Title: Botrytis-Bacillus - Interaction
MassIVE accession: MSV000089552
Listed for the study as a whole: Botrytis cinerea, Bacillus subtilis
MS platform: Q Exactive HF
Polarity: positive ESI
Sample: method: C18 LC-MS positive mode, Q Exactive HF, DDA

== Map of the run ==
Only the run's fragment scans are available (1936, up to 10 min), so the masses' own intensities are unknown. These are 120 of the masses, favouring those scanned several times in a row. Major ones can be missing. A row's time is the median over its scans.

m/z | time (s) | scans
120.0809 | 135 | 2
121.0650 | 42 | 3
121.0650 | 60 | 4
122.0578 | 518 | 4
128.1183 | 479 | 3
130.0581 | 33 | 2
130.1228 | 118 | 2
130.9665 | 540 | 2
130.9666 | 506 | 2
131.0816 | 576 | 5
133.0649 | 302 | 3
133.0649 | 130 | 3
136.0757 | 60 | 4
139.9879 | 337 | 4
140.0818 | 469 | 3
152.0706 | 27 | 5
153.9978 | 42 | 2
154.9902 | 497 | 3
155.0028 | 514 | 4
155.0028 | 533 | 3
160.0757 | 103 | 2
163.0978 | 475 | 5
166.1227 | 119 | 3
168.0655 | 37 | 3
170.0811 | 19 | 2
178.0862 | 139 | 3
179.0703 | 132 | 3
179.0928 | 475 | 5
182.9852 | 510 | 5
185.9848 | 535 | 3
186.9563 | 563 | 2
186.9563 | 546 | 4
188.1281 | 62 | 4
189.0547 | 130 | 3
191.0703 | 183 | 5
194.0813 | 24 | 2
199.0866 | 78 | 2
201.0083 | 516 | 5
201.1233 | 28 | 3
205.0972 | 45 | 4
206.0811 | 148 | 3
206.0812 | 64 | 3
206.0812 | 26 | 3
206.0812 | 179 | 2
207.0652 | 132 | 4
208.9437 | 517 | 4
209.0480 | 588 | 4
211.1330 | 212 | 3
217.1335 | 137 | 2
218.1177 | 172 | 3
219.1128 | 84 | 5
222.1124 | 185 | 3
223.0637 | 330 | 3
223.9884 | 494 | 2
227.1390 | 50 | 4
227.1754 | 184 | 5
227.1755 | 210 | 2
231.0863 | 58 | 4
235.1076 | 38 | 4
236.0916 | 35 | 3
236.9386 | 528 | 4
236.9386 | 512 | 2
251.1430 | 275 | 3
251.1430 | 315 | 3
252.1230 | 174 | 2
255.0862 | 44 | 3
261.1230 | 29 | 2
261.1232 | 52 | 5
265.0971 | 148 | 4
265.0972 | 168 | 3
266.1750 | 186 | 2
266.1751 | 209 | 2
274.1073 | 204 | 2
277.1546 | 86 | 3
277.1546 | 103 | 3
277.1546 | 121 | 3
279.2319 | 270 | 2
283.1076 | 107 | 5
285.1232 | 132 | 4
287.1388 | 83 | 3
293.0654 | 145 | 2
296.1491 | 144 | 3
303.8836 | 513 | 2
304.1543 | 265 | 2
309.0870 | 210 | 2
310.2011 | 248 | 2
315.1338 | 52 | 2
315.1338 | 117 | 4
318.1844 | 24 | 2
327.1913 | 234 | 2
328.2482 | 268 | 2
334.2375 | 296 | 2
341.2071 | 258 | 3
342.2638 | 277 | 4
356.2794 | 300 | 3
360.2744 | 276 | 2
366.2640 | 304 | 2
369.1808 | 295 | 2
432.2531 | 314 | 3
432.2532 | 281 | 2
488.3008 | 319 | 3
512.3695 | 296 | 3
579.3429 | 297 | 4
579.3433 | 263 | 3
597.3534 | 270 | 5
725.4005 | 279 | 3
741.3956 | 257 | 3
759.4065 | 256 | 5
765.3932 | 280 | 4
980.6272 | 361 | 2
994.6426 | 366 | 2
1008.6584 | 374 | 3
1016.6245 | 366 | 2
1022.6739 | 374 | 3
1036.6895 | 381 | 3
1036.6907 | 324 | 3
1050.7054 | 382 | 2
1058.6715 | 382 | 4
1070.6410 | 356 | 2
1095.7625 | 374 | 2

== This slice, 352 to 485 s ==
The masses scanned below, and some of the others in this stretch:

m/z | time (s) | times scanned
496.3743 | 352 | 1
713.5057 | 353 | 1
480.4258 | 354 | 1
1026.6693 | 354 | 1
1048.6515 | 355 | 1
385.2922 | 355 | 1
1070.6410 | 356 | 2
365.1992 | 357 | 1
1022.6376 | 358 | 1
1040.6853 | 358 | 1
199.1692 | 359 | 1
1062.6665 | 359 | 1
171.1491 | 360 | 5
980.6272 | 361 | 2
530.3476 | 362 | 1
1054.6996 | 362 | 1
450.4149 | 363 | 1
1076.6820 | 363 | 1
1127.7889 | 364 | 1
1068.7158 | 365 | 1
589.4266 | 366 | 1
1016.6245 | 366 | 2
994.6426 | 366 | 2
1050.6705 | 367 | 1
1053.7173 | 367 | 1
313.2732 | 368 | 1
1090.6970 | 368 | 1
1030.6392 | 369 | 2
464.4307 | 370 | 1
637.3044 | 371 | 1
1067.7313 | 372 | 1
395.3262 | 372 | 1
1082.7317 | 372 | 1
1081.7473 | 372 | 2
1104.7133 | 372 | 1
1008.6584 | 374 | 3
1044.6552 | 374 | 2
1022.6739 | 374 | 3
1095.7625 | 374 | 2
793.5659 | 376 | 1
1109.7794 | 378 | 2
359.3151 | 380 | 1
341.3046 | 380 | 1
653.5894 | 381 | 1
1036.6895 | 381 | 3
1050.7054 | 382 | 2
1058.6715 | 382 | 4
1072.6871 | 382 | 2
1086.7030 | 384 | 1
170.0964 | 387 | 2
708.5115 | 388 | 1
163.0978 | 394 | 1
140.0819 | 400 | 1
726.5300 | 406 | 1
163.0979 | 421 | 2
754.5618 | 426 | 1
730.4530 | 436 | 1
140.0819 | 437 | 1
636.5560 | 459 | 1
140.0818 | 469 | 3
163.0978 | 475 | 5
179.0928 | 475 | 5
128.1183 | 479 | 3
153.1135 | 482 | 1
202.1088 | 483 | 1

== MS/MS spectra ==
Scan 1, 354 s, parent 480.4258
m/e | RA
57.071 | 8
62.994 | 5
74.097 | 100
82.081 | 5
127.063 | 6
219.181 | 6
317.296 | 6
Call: Ion formula probably C26H58NO6+. (p = 0.85). Class: Organooxygen compounds. This scan alone may not settle the call.
Annotated peaks:
57.071 = C4H9+

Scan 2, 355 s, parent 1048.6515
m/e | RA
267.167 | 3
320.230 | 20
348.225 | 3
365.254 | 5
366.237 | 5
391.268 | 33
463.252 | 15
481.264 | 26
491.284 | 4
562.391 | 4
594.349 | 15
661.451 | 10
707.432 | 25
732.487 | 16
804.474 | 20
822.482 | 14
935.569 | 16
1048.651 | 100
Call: [M+Na]+ of C51H91N7O14; a weak lead is CC(C)CCCCCCCC(O)CC(=O)NC(CCC(=O)O)C(=O)NC(CC(C)C)C(=O)NC(CC(C)C)C(=O)NC(C(=O)NC(CC(=O)O)C(=O)NC(CC(C)C)C(=O)NC(CC(C)C)C(=O)O)C(C)C or something close to it. (p = 0.54).
Annotated peaks:
1048.651 = C51H91N7NaO14+ precursor
935.569 = C45H80N6NaO13+ (loss of C6H11NO)
366.237 = C17H33N3NaO4+
348.225 = C14H30N5O5+
320.230 = C13H30N5O4+

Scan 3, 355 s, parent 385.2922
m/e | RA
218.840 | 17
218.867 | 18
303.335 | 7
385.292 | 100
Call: Ion formula C20H42NaO5+; adduct and structure open. This ion alone may not settle the call.

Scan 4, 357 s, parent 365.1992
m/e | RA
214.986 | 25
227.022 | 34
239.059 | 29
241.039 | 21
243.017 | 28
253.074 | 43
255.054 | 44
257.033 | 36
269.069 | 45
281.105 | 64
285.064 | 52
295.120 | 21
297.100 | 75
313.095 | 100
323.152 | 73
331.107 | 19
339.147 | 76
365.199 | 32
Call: Probably not a sample metabolite as such: iron adduct ion, FeC16H37O5+. (p = 0.78)

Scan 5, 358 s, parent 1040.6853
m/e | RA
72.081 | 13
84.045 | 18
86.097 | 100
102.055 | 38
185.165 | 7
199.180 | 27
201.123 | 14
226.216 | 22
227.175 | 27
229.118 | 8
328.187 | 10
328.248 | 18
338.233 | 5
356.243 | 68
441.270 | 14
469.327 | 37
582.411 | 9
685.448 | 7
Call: Ion C52H94N7O14+, likely [M+H]+ of C52H93N7O14; structure open. (p = 0.91).
Annotated peaks:
685.448 = C32H65N2O13+
469.327 = C25H45N2O6+
356.243 = C19H34NO5+
338.233 = C19H32NO4+
328.248 = C18H34NO4+
328.187 = C15H26N3O5+
229.118 = C10H17N2O4+
227.175 = C12H23N2O2+
226.216 = C14H28NO+
201.123 = C9H17N2O3+
199.180 = C11H23N2O+
185.165 = C10H21N2O+
102.055 = C4H8NO2+
86.097 = C5H12N+
84.045 = C4H6NO+
72.081 = C4H10N+
Possible structures for C52H93N7O14 [M+H]+ (probability):
CC(C)CCCCCCCCC(O)CC(=O)NC(CCC(=O)O)C(=O)NC(CC(C)C)C(=O)NC(CC(C)C)C(=O)NC(C(=O)NC(CC(=O)O)C(=O)NC(CC(C)C)C(=O)NC(CC(C)C)C(=O)O)C(C)C, p=14%
Gageostatin A, CCC(C)CCCCCCCC(O)CC(=O)NC(CCC(=O)O)C(=O)NC(CC(C)C)C(=O)NC(CC(C)C)C(=O)NC(C(=O)NC(CC(=O)O)C(=O)NC(CC(C)C)C(=O)NC(CC(C)C)C(=O)O)C(C)C, p=8%
CCCCCCCCCCCC(O)CC(=O)NC(CCC(=O)O)C(=O)NC(CC(C)C)C(=O)NC(CC(C)C)C(=O)NC(C(=O)NC(CC(=O)O)C(=O)NC(CC(C)C)C(=O)NC(CC(C)C)C(=O)O)C(C)C, p=7%
not listed, p=71%

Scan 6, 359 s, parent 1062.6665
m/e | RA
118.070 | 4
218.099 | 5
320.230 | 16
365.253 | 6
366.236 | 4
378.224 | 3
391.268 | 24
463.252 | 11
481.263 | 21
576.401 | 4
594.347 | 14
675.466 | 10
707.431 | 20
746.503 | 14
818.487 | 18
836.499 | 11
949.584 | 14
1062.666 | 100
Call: Elutes with scan 5, and the two masses fit one molecule, C52H93N7O14, as [M+H]+ there and [M+Na]+ here. [M+Na]+ of C52H93N7O14; a weak lead is CC(C)CCCCCCCCC(O)CC(=O)NC(CCC(=O)O)C(=O)NC(CC(C)C)C(=O)NC(CC(C)C)C(=O)NC(C(=O)NC(CC(=O)O)C(=O)NC(CC(C)C)C(=O)NC(CC(C)C)C(=O)O)C(C)C or something close to it. (p = 0.51). Class: Carboxylic acids and derivatives.
Annotated peaks:
1062.666 = C52H93N7NaO14+ precursor
949.584 = C46H82N6NaO13+ (loss of C6H11NO)
366.236 = C14H32N5O6+
365.253 = C17H34N4NaO3+
320.230 = C13H30N5O4+

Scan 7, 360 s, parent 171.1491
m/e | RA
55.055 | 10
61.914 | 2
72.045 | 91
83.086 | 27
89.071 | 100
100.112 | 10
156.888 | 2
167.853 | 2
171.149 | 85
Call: Ion C9H19N2O+, likely [M+H]+ of C9H18N2O; structure open. (p = 0.90).
Annotated peaks:
171.149 = C9H19N2O+ precursor
100.112 = C6H14N+ (loss of C3H5NO)
89.071 = C3H9N2O+ (loss of C6H10)
83.086 = C6H11+ (loss of C3H8N2O)
72.045 = C3H6NO+ (loss of C6H13N)
55.055 = C4H7+ (loss of C5H12N2O)
Possible structures for C9H18N2O [M+H]+ (probability):
3-Cyclohexyl-1,1-dimethylurea, CN(C)C(=O)NC1CCCCC1, p=28%
not listed, p=72%

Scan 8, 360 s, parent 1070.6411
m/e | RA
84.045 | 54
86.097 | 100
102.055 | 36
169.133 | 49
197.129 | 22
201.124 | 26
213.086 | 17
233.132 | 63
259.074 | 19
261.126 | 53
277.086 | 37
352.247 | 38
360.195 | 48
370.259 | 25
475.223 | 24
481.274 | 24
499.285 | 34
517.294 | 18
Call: Ion C52H92N7O14S+, likely [M+H]+ of C52H91N7O14S; structure open. This scan alone may not settle the call. (p = 0.74).
Annotated peaks:
370.259 = C20H36NO5+
352.247 = C18H32N4O3+•
233.132 = C10H21N2O2S+
213.086 = C7H11N5O3+•
201.124 = C9H17N2O3+
197.129 = C10H17N2O2+
169.133 = C9H17N2O+
102.055 = C4H8NO2+
86.097 = C5H12N+
84.045 = C4H6NO+

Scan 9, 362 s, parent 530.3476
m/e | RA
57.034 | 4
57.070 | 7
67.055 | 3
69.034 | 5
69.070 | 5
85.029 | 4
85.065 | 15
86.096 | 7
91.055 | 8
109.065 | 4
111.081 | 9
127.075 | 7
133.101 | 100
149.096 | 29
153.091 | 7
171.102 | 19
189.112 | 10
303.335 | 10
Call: Ion C31H48NO6+, likely [M+NH4]+ of C31H44O6; structure open. (p = 0.89). Class: Benzene and substituted derivatives.
Annotated peaks:
189.112 = C9H17O4+
171.102 = C9H15O3+
153.091 = C9H13O2+
149.096 = C10H13O+
133.101 = C10H13+
127.075 = C7H11O2+
111.081 = C7H11O+
91.055 = C7H7+
85.065 = C5H9O+
85.029 = C4H5O2+
69.070 = C5H9+
69.034 = C4H5O+
57.070 = C4H9+

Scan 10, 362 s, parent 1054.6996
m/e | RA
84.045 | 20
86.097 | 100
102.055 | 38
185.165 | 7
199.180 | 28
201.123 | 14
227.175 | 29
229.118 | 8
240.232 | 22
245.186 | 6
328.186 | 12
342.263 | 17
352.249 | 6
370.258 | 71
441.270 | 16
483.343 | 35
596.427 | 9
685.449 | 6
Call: [M+H]+ of C53H95N7O14; a weak lead is CCC(C)CCCCCCCCC(O)CC(=O)NC(CCC(=O)O)C(=O)NC(CC(C)C)C(=O)NC(CC(C)C)C(=O)NC(C(=O)NC(CC(=O)O)C(=O)NC(CC(C)C)C(=O)NC(CC(C)C)C(=O)O)C(C)C or something close to it. (p = 0.52). Class: Carboxylic acids and derivatives.
Annotated peaks:
352.249 = C20H34NO4+
328.186 = C13H24N6O4+•
245.186 = C12H25N2O3+
240.232 = C15H30NO+
229.118 = C10H17N2O4+
227.175 = C12H23N2O2+
201.123 = C9H17N2O3+
199.180 = C11H23N2O+
185.165 = C10H21N2O+
102.055 = C4H8NO2+
86.097 = C5H12N+
84.045 = C4H6NO+
Possible structures for C53H95N7O14 [M+H]+ (probability):
CCC(C)CCCCCCCCC(O)CC(=O)NC(CCC(=O)O)C(=O)NC(CC(C)C)C(=O)NC(CC(C)C)C(=O)NC(C(=O)NC(CC(=O)O)C(=O)NC(CC(C)C)C(=O)NC(CC(C)C)C(=O)O)C(C)C, p=19%
CC(C)CCCCCCCCCC(O)CC(=O)NC(CCC(=O)O)C(=O)NC(CC(C)C)C(=O)NC(CC(C)C)C(=O)NC(C(=O)NC(CC(=O)O)C(=O)NC(CC(C)C)C(=O)NC(CC(C)C)C(=O)O)C(C)C, p=12%
Gageostatin B, CCC(C)CC(C)CCCCCC(O)CC(=O)NC(CCC(=O)O)C(=O)NC(CC(C)C)C(=O)NC(CC(C)C)C(=O)NC(C(=O)NC(CC(=O)O)C(=O)NC(CC(C)C)C(=O)NC(CC(C)C)C(=O)O)C(C)C, p=5%
not listed, p=64%

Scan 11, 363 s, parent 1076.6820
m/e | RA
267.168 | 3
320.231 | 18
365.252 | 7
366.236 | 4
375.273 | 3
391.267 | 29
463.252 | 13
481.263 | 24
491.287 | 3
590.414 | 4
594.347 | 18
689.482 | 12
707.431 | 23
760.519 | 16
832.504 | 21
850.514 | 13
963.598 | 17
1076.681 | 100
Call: Comes out with scan 10, and the two masses fit one molecule, C53H95N7O14, as [M+H]+ there and [M+Na]+ here. The ion is then C53H95N7NaO14+.
Annotated peaks:
1076.681 = C53H95N7NaO14+ precursor
391.267 = C16H35N6O5+
Possible structures for C53H95N7O14 [M+Na]+ (probability):
CC(C)CCCCCCCCCC(O)CC(=O)NC(CCC(=O)O)C(=O)NC(CC(C)C)C(=O)NC(CC(C)C)C(=O)NC(C(=O)NC(CC(=O)O)C(=O)NC(CC(C)C)C(=O)NC(CC(C)C)C(=O)O)C(C)C, p=14%
CCC(C)CCCCCCCCC(O)CC(=O)NC(CCC(=O)O)C(=O)NC(CC(C)C)C(=O)NC(CC(C)C)C(=O)NC(C(=O)NC(CC(=O)O)C(=O)NC(CC(C)C)C(=O)NC(CC(C)C)C(=O)O)C(C)C, p=13%
Gageostatin B, CCC(C)CC(C)CCCCCC(O)CC(=O)NC(CCC(=O)O)C(=O)NC(CC(C)C)C(=O)NC(CC(C)C)C(=O)NC(C(=O)NC(CC(=O)O)C(=O)NC(CC(C)C)C(=O)NC(CC(C)C)C(=O)O)C(C)C, p=3%
not listed, p=70%

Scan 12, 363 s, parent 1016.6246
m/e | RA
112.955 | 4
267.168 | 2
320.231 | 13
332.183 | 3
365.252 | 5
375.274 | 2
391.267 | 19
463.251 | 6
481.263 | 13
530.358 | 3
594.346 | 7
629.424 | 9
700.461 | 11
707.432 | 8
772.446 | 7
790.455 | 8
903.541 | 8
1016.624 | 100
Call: [M+Na]+ of C50H87N7O13; a weak lead is Lipopeptide NO, CC(C)CCCCCCC1CC(=O)NC(CCC(=O)O)C(=O)NC(CC(C)C)C(=O)NC(CC(C)C)C(=O)NC(C(C)C)C(=O)NC(CC(=O)O)C(=O)NC(CC(C)C)C(=O)NC(CC(C)C)C(=O)O1 or something close to it. (p = 0.53). Class: Peptidomimetics.
Annotated peaks:
1016.624 = C50H87N7NaO13+ precursor
903.541 = C44H76N6NaO12+ (loss of C6H11NO)
391.267 = C16H35N6O5+
267.168 = C12H24N2NaO3+
Possible structures for C50H87N7O13 [M+Na]+ (probability):
Lipopeptide NO, CC(C)CCCCCCC1CC(=O)NC(CCC(=O)O)C(=O)NC(CC(C)C)C(=O)NC(CC(C)C)C(=O)NC(C(C)C)C(=O)NC(CC(=O)O)C(=O)NC(CC(C)C)C(=O)NC(CC(C)C)C(=O)O1, p=16%
CCCCCCCCCC1CC(=O)NC(CCC(=O)O)C(=O)NC(CC(C)C)C(=O)NC(CC(C)C)C(=O)NC(C(C)C)C(=O)NC(CC(=O)O)C(=O)NC(CC(C)C)C(=O)NC(CC(C)C)C(=O)O1, p=9%
CCC(C)C1NC(=O)C(CC(C)C)NC(=O)C(CC(=O)O)NC(=O)C(C(C)C)NC(=O)C(CC(C)C)NC(=O)C(CC(C)C)NC(=O)C(CCC(=O)O)NC(=O)CC(CCCCCCC(C)C)OC1=O (in silico), p=3%
not listed, p=72%

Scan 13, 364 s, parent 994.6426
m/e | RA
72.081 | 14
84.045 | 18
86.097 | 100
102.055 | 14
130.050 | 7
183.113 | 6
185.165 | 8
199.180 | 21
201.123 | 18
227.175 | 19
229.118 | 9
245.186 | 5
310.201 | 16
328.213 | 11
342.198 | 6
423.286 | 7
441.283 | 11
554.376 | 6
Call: Comes out with scan 12, and the two masses fit one molecule, C50H87N7O13, as [M+Na]+ there and [M+H]+ here. That would make the ion C50H88N7O13+.
Annotated peaks:
554.376 = C24H52N5O9+
441.283 = C20H37N6O5+
342.198 = C23H24N3+
310.201 = C17H28NO4+
245.186 = C12H25N2O3+
229.118 = C10H17N2O4+
227.175 = C12H23N2O2+
201.123 = C9H17N2O3+
199.180 = C11H23N2O+
185.165 = C10H21N2O+
183.113 = C9H15N2O2+
130.050 = C5H8NO3+
102.055 = C4H8NO2+
86.097 = C5H12N+
84.045 = C4H6NO+
72.081 = C4H10N+
Possible structures for C50H87N7O13 [M+H]+ (probability):
CCCCCCCCCC1CC(=O)NC(CCC(=O)O)C(=O)NC(CC(C)C)C(=O)NC(CC(C)C)C(=O)NC(C(C)C)C(=O)NC(CC(=O)O)C(=O)NC(CC(C)C)C(=O)NC(CC(C)C)C(=O)O1, p=23%
Lipopeptide NO, CC(C)CCCCCCC1CC(=O)NC(CCC(=O)O)C(=O)NC(CC(C)C)C(=O)NC(CC(C)C)C(=O)NC(C(C)C)C(=O)NC(CC(=O)O)C(=O)NC(CC(C)C)C(=O)NC(CC(C)C)C(=O)O1, p=20%
not listed, p=57%

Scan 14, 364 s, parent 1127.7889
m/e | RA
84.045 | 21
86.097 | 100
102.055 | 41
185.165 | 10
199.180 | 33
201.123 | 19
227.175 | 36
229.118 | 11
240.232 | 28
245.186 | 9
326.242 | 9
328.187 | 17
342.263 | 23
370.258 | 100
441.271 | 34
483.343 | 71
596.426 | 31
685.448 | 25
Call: Ion formula probably C57H107N8O14+. This ion alone may not settle the call. (p = 0.62).
Annotated peaks:
483.343 = C26H47N2O6+
370.258 = C18H34N4O4+•
328.187 = C15H26N3O5+
245.186 = C12H25N2O3+
240.232 = C15H30NO+
229.118 = C10H17N2O4+
227.175 = C12H23N2O2+
201.123 = C9H17N2O3+
199.180 = C11H23N2O+
185.165 = C10H21N2O+
102.055 = C4H8NO2+
86.097 = C5H12N+
84.045 = C4H6NO+

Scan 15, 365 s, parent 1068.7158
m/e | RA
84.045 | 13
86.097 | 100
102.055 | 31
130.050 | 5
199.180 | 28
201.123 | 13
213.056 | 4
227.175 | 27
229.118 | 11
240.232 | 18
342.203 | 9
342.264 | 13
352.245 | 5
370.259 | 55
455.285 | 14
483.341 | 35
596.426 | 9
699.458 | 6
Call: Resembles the [M+H]+ spectrum of Surfactin D (CC(C)CCCCCCCCCCC1CC(=O)NC(CCC(=O)O)C(=O)NC(CC(C)C)C(=O)NC(CC(C)C)C(=O)NC(C(C)C)C(=O)NC(CC(=O)O)C(=O)NC(CC(C)C)C(=O)NC(CC(C)C)C(=O)O1, m/z 1050.7061); the precursor differs by +H2O. 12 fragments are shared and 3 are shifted. That gives C54H98N7O14+. The link is tentative.
Annotated peaks:
370.259 = C20H36NO5+
342.264 = C19H36NO4+
342.203 = C16H28N3O5+
240.232 = C15H30NO+
229.118 = C10H17N2O4+
227.175 = C12H23N2O2+
201.123 = C9H17N2O3+
199.180 = C11H23N2O+
130.050 = C5H8NO3+
102.055 = C4H8NO2+
86.097 = C5H12N+
84.045 = C4H6NO+

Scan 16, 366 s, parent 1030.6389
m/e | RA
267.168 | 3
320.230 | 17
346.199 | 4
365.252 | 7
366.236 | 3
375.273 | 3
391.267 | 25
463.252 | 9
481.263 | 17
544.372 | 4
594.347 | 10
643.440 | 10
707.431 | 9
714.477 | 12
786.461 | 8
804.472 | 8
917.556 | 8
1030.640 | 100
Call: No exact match. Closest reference: Surfactin B, CC(C)CCCCCCCCC1CC(=O)NC(CCC(=O)O)C(=O)NC(CC(C)C)C(=O)NC(CC(C)C)C(=O)NC(C(C)C)C(=O)NC(CC(=O)O)C(=O)NC(CC(C)C)C(=O)NC(CC(C)C)C(=O)O1 ([M+Na]+ 1044.6567), shifted by -14.0157 (-CH2). 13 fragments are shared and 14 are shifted. That gives C51H89N7O13 ([M+Na]+). Suggests one CH2 fewer (demethylated form or lower homolog).
Annotated peaks:
1030.640 = C51H89N7NaO13+ precursor
917.556 = C45H78N6NaO12+ (loss of C6H11NO)
391.267 = C16H35N6O5+
365.252 = C14H33N6O5+
267.168 = C12H24N2NaO3+

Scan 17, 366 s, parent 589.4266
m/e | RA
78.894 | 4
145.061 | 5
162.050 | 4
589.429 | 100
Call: Ion formula probably C30H62NaO9+. This ion alone may not settle the call.

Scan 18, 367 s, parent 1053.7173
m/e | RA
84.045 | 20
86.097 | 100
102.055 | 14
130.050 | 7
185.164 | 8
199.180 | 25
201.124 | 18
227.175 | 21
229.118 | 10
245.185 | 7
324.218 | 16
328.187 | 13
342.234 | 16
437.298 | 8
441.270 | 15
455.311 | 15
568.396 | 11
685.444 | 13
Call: [M+NH4]+ of C53H93N7O13; a weak lead is CCCCCCCCCCCCC1CC(=O)NC(CCC(=O)O)C(=O)NC(CC(C)C)C(=O)NC(CC(C)C)C(=O)NC(C(C)C)C(=O)NC(CC(=O)O)C(=O)NC(CC(C)C)C(=O)NC(CC(C)C)C(=O)O1 or something close to it. (p = 0.52). Class: Peptidomimetics.
Annotated peaks:
685.444 = C39H61N2O8+
437.298 = C19H41N4O7+
328.187 = C15H26N3O5+
324.218 = C18H30NO4+
229.118 = C10H17N2O4+
227.175 = C12H23N2O2+
201.124 = C9H17N2O3+
199.180 = C11H23N2O+
185.164 = C10H21N2O+
130.050 = C5H8NO3+
102.055 = C4H8NO2+
86.097 = C5H12N+
84.045 = C4H6NO+

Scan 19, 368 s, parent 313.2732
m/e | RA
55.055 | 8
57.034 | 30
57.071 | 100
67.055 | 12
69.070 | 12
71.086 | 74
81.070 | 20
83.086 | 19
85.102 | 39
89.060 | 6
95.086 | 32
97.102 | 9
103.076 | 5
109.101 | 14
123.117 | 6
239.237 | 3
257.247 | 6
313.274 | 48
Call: Probably MG 16:0, C19H38O4, as [M+H-H2O]+. (p = 0.84).
Annotated peaks:
313.274 = C19H37O3+ precursor
257.247 = C16H33O2+ (loss of C3H4O)
123.117 = C9H15+ (loss of C10H22O3)
109.101 = C8H13+
103.076 = C5H11O2+
97.102 = C7H13+
95.086 = C7H11+
85.102 = C6H13+
83.086 = C6H11+
81.070 = C6H9+
71.086 = C5H11+
69.070 = C5H9+
67.055 = C5H7+
57.071 = C4H9+
57.034 = C3H5O+
55.055 = C4H7+

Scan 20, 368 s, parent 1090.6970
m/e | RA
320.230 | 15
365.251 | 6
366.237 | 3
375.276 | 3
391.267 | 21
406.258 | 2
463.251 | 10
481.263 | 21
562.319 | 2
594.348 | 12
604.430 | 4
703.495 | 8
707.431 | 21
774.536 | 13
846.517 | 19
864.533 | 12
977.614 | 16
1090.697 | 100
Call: Ion formula probably C54H97N7NaO14+. This ion alone may not settle the call. (p = 0.64).
Annotated peaks:
1090.697 = C54H97N7NaO14+ precursor
977.614 = C48H86N6NaO13+ (loss of C6H11NO)
391.267 = C16H35N6O5+
366.237 = C17H33N3NaO4+
365.251 = C14H33N6O5+
320.230 = C13H30N5O4+

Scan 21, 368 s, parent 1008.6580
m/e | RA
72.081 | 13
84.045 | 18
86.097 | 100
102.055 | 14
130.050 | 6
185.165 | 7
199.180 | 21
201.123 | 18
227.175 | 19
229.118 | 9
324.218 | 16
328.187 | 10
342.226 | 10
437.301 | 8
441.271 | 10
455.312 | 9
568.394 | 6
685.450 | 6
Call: Ion C51H90N7O13+, likely [M+H]+ of C51H89N7O13; structure open. (p = 0.99).
Annotated peaks:
455.312 = C24H43N2O6+
342.226 = C14H28N7O3+
328.187 = C15H26N3O5+
324.218 = C18H30NO4+
229.118 = C10H17N2O4+
227.175 = C12H23N2O2+
201.123 = C9H17N2O3+
199.180 = C11H23N2O+
185.165 = C10H21N2O+
130.050 = C5H8NO3+
102.055 = C4H8NO2+
86.097 = C5H12N+
84.045 = C4H6NO+
72.081 = C4H10N+

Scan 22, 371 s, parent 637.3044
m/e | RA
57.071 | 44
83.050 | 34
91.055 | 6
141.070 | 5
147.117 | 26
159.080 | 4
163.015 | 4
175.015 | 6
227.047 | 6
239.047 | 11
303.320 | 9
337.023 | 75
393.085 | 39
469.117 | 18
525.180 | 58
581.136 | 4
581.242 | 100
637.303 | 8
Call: Tentatively CC(C)(C)c1ccc(OP2(=O)OCC3(CO2)COP(=O)(Oc2ccc(C(C)(C)C)cc2C(C)(C)C)OC3)c(C(C)(C)C)c1 (C33H50O8P2, [M+H]+). (p = 0.64). Class: Organic phosphoric acids and derivatives.
Annotated peaks:
637.303 = C33H51O8P2+ precursor
581.242 = C29H43O8P2+ (loss of C4H8)
525.180 = C25H35O8P2+ (loss of C8H16)
239.047 = C11H12O4P+
227.047 = C10H12O4P+
175.015 = C6H8O4P+
163.015 = C5H8O4P+
159.080 = C11H11O+
147.117 = C11H15+
141.070 = C11H9+
91.055 = C7H7+
83.050 = C5H7O+
57.071 = C4H9+
Possible structures for C33H50O8P2 [M+H]+ (probability):
CC(C)(C)c1ccc(OP2(=O)OCC3(CO2)COP(=O)(Oc2ccc(C(C)(C)C)cc2C(C)(C)C)OC3)c(C(C)(C)C)c1, p=64%
not listed, p=36%

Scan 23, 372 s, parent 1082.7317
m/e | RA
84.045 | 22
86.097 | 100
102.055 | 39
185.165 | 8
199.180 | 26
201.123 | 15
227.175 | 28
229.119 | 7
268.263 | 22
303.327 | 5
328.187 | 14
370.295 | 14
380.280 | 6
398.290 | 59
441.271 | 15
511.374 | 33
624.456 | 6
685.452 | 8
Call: Ion formula C55H100N7O14+; adduct and structure open. This ion alone may not settle the call. (p = 0.91).
Annotated peaks:
624.456 = C29H62N5O9+
398.290 = C20H38N4O4+•
328.187 = C15H26N3O5+
268.263 = C17H34NO+
229.119 = C10H17N2O4+
227.175 = C12H23N2O2+
201.123 = C9H17N2O3+
199.180 = C11H23N2O+
185.165 = C10H21N2O+
102.055 = C4H8NO2+
86.097 = C5H12N+
84.045 = C4H6NO+

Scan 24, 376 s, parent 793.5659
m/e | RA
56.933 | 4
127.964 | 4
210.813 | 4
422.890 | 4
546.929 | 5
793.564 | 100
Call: Ion formula probably C40H82NaO13+. This ion alone may not settle the call.

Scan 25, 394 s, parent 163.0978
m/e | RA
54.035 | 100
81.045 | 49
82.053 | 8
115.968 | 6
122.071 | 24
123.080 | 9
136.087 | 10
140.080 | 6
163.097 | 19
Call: Ion C8H11N4+, likely [M+H]+ of C8H10N4; structure open. (p = 0.88).
Annotated peaks:
163.097 = C8H11N4+ precursor
136.087 = C7H10N3+ (loss of HCN)
122.071 = C6H8N3+ (loss of C2H3N)
81.045 = C4H5N2+ (loss of C4H6N2)
54.035 = C3H4N+ (loss of C5H7N3)

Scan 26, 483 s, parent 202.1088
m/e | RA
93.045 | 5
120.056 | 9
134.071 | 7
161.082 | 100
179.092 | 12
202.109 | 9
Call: Ion formula C10H12N5+; adduct and structure open. (p = 1.00).
Annotated peaks:
202.109 = C10H12N5+ precursor
161.082 = C8H9N4+ (loss of C2H3N)
134.071 = C7H8N3+ (loss of C3H4N2)
120.056 = C6H6N3+ (loss of C4H6N2)
93.045 = C5H5N2+ (loss of C5H7N3)

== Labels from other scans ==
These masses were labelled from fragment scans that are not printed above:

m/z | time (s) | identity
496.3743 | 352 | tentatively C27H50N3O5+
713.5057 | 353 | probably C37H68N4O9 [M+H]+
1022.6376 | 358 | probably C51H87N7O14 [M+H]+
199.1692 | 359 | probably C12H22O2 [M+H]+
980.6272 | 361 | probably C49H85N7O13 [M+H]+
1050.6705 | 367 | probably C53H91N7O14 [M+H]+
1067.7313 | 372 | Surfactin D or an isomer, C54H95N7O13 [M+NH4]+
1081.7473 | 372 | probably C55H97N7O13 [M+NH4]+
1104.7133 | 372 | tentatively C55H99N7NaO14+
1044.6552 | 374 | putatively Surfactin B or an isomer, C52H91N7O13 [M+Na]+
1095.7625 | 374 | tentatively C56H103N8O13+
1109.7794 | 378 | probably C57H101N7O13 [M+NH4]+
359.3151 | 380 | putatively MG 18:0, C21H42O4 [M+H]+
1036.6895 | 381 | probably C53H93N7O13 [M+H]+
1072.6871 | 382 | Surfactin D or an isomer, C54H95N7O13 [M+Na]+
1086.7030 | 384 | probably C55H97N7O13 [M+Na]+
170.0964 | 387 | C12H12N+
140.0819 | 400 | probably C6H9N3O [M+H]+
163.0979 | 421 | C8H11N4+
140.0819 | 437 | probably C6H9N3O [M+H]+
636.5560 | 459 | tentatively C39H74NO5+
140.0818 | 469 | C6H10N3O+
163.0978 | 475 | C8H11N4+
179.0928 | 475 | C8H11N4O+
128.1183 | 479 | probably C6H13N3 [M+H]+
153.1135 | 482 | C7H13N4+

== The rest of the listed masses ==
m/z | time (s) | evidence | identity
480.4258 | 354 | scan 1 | tentatively C26H58NO6+
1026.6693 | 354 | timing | probably [M+H]+ of the molecule that gives 1048.6515 (C51H91N7O14)
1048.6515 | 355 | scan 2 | tentatively CC(C)CCCCCCCC(O)CC(=O)NC(CCC(=O)O)C(=O)NC(CC(C)C)C(=O)NC(CC(C)C)C(=O)NC(C(=O)NC(CC(=O)O)C(=O)NC(CC(C)C)C(=O)NC(CC(C)C)C(=O)O)C(C)C or an isomer, C51H91N7O14 [M+Na]+
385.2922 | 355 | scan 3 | probably C20H42NaO5+
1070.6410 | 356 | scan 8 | probably C52H91N7O14S [M+H]+
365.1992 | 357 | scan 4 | probably an iron adduct ion
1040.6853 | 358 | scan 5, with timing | probably [M+H]+ of the molecule that gives 1062.6665 (C52H93N7O14)
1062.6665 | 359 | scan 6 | tentatively CC(C)CCCCCCCCC(O)CC(=O)NC(CCC(=O)O)C(=O)NC(CC(C)C)C(=O)NC(CC(C)C)C(=O)NC(C(=O)NC(CC(=O)O)C(=O)NC(CC(C)C)C(=O)NC(CC(C)C)C(=O)O)C(C)C or an isomer, C52H93N7O14 [M+Na]+
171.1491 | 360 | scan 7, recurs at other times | probably C9H18N2O [M+H]+ (perhaps background, or a peak's tail)
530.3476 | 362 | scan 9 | probably C31H44O6 [M+NH4]+
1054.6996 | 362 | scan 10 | tentatively CCC(C)CCCCCCCCC(O)CC(=O)NC(CCC(=O)O)C(=O)NC(CC(C)C)C(=O)NC(CC(C)C)C(=O)NC(C(=O)NC(CC(=O)O)C(=O)NC(CC(C)C)C(=O)NC(CC(C)C)C(=O)O)C(C)C or an isomer, C53H95N7O14 [M+H]+
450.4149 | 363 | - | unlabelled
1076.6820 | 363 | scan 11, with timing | probably [M+Na]+ of the molecule that gives 1054.6996 (C53H95N7O14)
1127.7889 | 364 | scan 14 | tentatively C57H107N8O14+
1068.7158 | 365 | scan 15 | C54H98N7O14+
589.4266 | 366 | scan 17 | tentatively C30H62NaO9+
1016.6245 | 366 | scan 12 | tentatively Lipopeptide NO or an isomer, C50H87N7O13 [M+Na]+
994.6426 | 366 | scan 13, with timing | probably [M+H]+ of the molecule that gives 1016.6245 (tentatively Lipopeptide NO or an isomer)
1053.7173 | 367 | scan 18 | tentatively CCCCCCCCCCCCC1CC(=O)NC(CCC(=O)O)C(=O)NC(CC(C)C)C(=O)NC(CC(C)C)C(=O)NC(C(C)C)C(=O)NC(CC(=O)O)C(=O)NC(CC(C)C)C(=O)NC(CC(C)C)C(=O)O1 or an isomer, C53H93N7O13 [M+NH4]+
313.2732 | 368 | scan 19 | likely MG 16:0, C19H38O4 [M+H-H2O]+
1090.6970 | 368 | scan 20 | tentatively C54H97N7NaO14+
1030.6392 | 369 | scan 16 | probably C51H89N7O13 [M+Na]+
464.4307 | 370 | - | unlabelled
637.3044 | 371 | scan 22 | tentatively CC(C)(C)c1ccc(OP2(=O)OCC3(CO2)COP(=O)(Oc2ccc(C(C)(C)C)cc2C(C)(C)C)OC3)c(C(C)(C)C)c1, C33H50O8P2 [M+H]+, usually a lab contaminant
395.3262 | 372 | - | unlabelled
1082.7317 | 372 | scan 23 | probably C55H100N7O14+
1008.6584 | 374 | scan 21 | probably C51H89N7O13 [M+H]+
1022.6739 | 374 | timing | probably [M+H]+ of the molecule that gives 1044.6552 (putatively Surfactin B or an isomer)
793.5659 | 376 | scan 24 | tentatively C40H82NaO13+
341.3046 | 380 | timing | probably [M+H-H2O]+ of the molecule that gives 359.3151 (putatively MG 18:0)
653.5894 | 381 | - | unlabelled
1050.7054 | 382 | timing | probably [M+H]+ of the molecule that gives 1072.6871 (Surfactin D or an isomer)
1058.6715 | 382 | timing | probably [M+Na]+ of the molecule that gives 1036.6895 (C53H93N7O13)
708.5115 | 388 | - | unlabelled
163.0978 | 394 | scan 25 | probably C8H10N4 [M+H]+
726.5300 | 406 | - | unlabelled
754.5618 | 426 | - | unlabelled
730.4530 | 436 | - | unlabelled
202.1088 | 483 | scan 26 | C10H12N5+

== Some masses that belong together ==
- At 355 s, 2 masses probably come from one molecule, tentatively CC(C)CCCCCCCC(O)CC(=O)NC(CCC(=O)O)C(=O)NC(CC(C)C)C(=O)NC(CC(C)C)C(=O)NC(C(=O)NC(CC(=O)O)C(=O)NC(CC(C)C)C(=O)NC(CC(C)C)C(=O)O)C(C)C or an isomer (C51H91N7O14): 1048.6515 [M+Na]+ and 1026.6693 [M+H]+.
- At 359 s, 2 masses probably come from one molecule, tentatively CC(C)CCCCCCCCC(O)CC(=O)NC(CCC(=O)O)C(=O)NC(CC(C)C)C(=O)NC(CC(C)C)C(=O)NC(C(=O)NC(CC(=O)O)C(=O)NC(CC(C)C)C(=O)NC(CC(C)C)C(=O)O)C(C)C or an isomer (C52H93N7O14): 1062.6665 [M+Na]+ and 1040.6853 [M+H]+.
- At 362 s, 2 masses probably come from one molecule, tentatively CCC(C)CCCCCCCCC(O)CC(=O)NC(CCC(=O)O)C(=O)NC(CC(C)C)C(=O)NC(CC(C)C)C(=O)NC(C(=O)NC(CC(=O)O)C(=O)NC(CC(C)C)C(=O)NC(CC(C)C)C(=O)O)C(C)C or an isomer (C53H95N7O14): 1054.6996 [M+H]+ and 1076.6820 [M+Na]+.
- At 366 s, 2 masses probably come from one molecule, tentatively Lipopeptide NO or an isomer (C50H87N7O13): 1016.6245 [M+Na]+ and 994.6426 [M+H]+.
- At 374 s, 2 masses probably come from one molecule, putatively Surfactin B or an isomer (C52H91N7O13): 1044.6552 [M+Na]+ and 1022.6739 [M+H]+.
- At 380 s, 2 masses probably come from one molecule, putatively MG 18:0 (C21H42O4): 359.3151 [M+H]+ and 341.3046 [M+H-H2O]+.
- At 381 s, 2 masses probably come from one molecule, C53H93N7O13: 1036.6895 [M+H]+ and 1058.6715 [M+Na]+.
- At 382 s, 2 masses probably come from one molecule, Surfactin D or an isomer (C54H95N7O13): 1072.6871 [M+Na]+ and 1050.7054 [M+H]+.